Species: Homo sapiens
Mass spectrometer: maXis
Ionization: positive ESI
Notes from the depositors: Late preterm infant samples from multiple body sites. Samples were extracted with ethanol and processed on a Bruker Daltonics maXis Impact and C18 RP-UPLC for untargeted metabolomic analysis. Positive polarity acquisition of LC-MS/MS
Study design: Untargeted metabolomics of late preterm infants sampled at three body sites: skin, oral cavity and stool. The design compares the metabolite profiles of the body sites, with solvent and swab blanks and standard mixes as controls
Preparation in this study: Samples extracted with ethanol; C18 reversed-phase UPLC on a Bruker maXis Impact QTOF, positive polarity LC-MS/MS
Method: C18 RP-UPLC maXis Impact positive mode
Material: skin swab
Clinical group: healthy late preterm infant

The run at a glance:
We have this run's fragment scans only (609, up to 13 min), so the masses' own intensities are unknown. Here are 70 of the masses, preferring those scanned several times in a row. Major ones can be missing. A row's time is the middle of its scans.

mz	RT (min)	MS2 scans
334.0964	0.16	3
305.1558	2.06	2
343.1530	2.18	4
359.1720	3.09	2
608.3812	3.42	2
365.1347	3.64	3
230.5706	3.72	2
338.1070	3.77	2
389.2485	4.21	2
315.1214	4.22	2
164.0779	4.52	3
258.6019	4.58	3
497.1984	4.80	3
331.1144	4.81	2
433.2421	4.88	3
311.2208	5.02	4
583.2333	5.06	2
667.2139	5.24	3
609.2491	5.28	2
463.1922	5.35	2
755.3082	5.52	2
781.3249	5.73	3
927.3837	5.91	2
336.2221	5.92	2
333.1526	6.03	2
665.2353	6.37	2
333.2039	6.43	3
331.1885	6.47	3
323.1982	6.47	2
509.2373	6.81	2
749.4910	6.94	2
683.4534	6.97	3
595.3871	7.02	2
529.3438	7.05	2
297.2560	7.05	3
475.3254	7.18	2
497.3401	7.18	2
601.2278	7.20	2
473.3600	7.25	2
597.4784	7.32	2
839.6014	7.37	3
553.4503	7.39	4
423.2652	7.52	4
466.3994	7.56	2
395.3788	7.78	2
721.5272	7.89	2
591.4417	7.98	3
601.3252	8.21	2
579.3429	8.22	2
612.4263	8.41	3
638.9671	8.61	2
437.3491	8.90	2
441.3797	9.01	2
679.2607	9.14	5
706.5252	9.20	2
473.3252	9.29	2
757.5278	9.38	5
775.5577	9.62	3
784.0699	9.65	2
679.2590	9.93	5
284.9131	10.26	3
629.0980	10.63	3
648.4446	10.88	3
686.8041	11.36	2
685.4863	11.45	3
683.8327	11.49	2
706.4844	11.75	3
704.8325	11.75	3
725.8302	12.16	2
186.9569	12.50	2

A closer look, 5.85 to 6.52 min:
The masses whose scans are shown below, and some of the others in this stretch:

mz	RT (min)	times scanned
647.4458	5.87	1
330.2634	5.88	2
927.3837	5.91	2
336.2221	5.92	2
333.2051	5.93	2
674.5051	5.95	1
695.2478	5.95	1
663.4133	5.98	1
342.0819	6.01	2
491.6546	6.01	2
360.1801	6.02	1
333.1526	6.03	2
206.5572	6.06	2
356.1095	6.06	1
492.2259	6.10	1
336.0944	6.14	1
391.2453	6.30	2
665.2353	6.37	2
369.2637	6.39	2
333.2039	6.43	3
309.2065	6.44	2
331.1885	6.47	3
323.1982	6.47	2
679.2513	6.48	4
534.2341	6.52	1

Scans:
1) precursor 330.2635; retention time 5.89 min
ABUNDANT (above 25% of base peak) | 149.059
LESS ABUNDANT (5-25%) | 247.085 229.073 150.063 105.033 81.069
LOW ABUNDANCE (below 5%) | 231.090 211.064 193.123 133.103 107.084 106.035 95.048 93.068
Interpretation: Tentative composition C18H36NO4+. A better scan would help confirm this.
Peaks: m/z 81.069 C6H9+; m/z 105.033 C7H5O+; m/z 107.084 C8H11+; m/z 133.103 C10H13+; m/z 149.059 C9H9O2+

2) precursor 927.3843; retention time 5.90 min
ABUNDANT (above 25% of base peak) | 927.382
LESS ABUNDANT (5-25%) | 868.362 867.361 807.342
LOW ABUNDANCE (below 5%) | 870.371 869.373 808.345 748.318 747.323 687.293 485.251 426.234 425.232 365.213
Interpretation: Neutral losses: C2H4O2 to 867.361, C6H12O6 to 747.323. No formula scored well. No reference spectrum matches.

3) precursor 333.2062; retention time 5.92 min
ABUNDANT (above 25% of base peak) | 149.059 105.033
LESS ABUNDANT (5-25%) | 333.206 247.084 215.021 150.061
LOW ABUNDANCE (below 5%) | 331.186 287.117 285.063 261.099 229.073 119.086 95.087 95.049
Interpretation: Tentative composition C18H30NaO4+. Another ion of the same compound would help confirm this.

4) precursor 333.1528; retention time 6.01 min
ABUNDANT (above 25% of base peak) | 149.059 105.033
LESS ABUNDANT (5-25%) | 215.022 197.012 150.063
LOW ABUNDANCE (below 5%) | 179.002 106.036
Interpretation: Likely Diethylene glycol dibenzoate, O=C(OCCOCCOC(=O)c1ccccc1)c1ccccc1 (C18H18O5, [M+NH4]+). The selected precursor is its M+1 isotope peak.

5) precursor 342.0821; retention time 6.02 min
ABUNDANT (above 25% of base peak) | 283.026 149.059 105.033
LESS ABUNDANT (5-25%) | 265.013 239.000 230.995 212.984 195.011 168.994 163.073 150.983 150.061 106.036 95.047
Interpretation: Likely calcium adduct ion: CaC17H19N2OCl+.

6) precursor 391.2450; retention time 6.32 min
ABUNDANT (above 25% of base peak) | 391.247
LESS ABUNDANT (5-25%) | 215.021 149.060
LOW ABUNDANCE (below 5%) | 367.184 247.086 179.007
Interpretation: Tentative composition C21H36NaO5+. Another ion of the same compound would help confirm this.

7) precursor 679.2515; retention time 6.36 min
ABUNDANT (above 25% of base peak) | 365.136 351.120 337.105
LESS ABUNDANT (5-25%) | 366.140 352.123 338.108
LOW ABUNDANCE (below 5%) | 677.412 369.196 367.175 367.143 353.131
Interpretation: Tentative composition C38H40NaO10+.

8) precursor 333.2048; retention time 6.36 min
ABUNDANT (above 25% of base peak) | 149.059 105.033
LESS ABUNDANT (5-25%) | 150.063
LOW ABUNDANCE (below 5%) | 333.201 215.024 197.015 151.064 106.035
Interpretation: Tentative composition C20H29O4+. Possibly formed in the source.
Peaks: m/z 105.033 C7H5O+; m/z 149.059 C9H9O2+

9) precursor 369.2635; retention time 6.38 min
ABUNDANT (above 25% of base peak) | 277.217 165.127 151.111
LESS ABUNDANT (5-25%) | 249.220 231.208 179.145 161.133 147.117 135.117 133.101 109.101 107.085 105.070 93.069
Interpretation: Probably MG 18:3;O, C21H36O5, as [M+H]+.
Peaks: m/z 93.069 C7H9+; m/z 105.070 C8H9+; m/z 107.085 C8H11+; m/z 109.101 C8H13+; m/z 133.101 C10H13+; m/z 135.117 C10H15+; m/z 147.117 C11H15+; m/z 151.111 C10H15O+; m/z 161.133 C12H17+; m/z 165.127 C11H17O+; m/z 179.145 C12H19O+; m/z 249.220 C17H29O+; m/z 277.217 C18H29O2+ (C3H8O3 lost)

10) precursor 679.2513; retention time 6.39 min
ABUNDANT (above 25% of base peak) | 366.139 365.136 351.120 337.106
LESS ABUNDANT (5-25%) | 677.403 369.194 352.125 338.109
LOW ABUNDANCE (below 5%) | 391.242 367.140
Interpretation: Likely formula C19H20O5 ([2M+Na]+, ion C38H40NaO10+). Class: Benzene and substituted derivatives. Another ion of the same compound would help confirm this.
Peaks: m/z 369.194 C19H29O7+

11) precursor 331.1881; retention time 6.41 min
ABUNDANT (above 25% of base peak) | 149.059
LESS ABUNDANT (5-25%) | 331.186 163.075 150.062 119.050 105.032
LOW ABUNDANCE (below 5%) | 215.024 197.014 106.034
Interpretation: Tentatively 2-(2-heptoxyethoxy)ethyl benzoate, CCCCCCCOCCOCCOC(=O)c1ccccc1 (C18H28O4, [M+Na]+).
Peaks: m/z 119.050 C8H7O+; m/z 163.075 C10H11O2+; m/z 331.186 precursor
Candidates for C18H28O4 [M+Na]+, with the chance of each: 0.58 2-(2-heptoxyethoxy)ethyl benzoate, CCCCCCCOCCOCCOC(=O)c1ccccc1; 0.42 none of these

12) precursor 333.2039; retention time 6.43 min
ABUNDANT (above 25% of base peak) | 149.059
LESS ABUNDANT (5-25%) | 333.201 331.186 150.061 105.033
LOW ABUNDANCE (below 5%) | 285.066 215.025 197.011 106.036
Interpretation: Tentative composition C20H29O4+. Possibly formed in the source.
Peaks: m/z 105.033 C7H5O+; m/z 149.059 C9H9O2+

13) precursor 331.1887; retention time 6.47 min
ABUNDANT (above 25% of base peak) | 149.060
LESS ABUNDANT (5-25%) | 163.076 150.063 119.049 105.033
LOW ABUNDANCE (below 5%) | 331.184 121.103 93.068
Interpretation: Tentatively 2-(2-heptoxyethoxy)ethyl benzoate, CCCCCCCOCCOCCOC(=O)c1ccccc1 (C18H28O4, [M+Na]+).
Peaks: m/z 105.033 C7H5O+; m/z 119.049 C8H7O+; m/z 149.060 C9H9O2+; m/z 163.076 C10H11O2+
Candidates for C18H28O4 [M+Na]+, with the chance of each: 0.58 2-(2-heptoxyethoxy)ethyl benzoate, CCCCCCCOCCOCCOC(=O)c1ccccc1; 0.42 none of these

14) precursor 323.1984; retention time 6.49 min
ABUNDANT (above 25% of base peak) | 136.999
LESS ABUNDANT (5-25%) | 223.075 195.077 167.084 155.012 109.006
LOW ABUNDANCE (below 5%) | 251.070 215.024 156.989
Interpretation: Tentatively butyl 3-dibutoxyphosphorylpropanoate, CCCCOC(=O)CCP(=O)(OCCCC)OCCCC (C15H31O5P, [M+H]+). Class: Organic phosphonic acids and derivatives.
Peaks: m/z 109.006 C2H6O3P+; m/z 136.999 C3H6O4P+; m/z 195.077 C7H16O4P+; m/z 223.075 C8H16O5P+
Candidates for C15H31O5P [M+H]+, with the chance of each: 0.68 butyl 3-dibutoxyphosphorylpropanoate, CCCCOC(=O)CCP(=O)(OCCCC)OCCCC; 0.32 none of these

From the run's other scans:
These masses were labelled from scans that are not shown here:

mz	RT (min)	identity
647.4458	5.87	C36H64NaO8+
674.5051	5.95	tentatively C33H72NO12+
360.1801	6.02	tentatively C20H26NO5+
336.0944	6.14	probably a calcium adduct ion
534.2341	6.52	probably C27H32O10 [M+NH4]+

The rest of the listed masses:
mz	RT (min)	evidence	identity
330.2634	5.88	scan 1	tentatively C18H36NO4+
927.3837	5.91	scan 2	unassigned
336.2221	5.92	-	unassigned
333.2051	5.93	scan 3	tentatively C18H30NaO4+
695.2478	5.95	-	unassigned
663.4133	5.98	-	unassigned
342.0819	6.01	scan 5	probably a calcium adduct ion
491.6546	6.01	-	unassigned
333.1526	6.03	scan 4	perhaps an isotope peak of C18H22NO5+
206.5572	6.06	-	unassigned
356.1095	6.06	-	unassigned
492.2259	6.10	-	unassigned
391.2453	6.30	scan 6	tentatively C21H36NaO5+
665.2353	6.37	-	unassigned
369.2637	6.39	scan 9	likely MG 18:3;O, C21H36O5 [M+H]+
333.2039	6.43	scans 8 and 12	tentatively C20H29O4+
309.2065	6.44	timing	probably [M+H]+ of the molecule that gives 331.1885 (tentatively 2-(2-heptoxyethoxy)ethyl benzoate), usually a lab contaminant
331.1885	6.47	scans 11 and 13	tentatively 2-(2-heptoxyethoxy)ethyl benzoate, C18H28O4 [M+Na]+, usually a lab contaminant
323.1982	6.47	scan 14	tentatively butyl 3-dibutoxyphosphorylpropanoate, C15H31O5P [M+H]+, usually a lab contaminant
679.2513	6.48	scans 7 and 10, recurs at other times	probably C19H20O5 [2M+Na]+ (perhaps background, or a peak's tail)

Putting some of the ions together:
- At 6.47 min, 2 masses probably come from one molecule, tentatively 2-(2-heptoxyethoxy)ethyl benzoate (C18H28O4), usually a lab contaminant: 331.1885 [M+Na]+ and 309.2065 [M+H]+.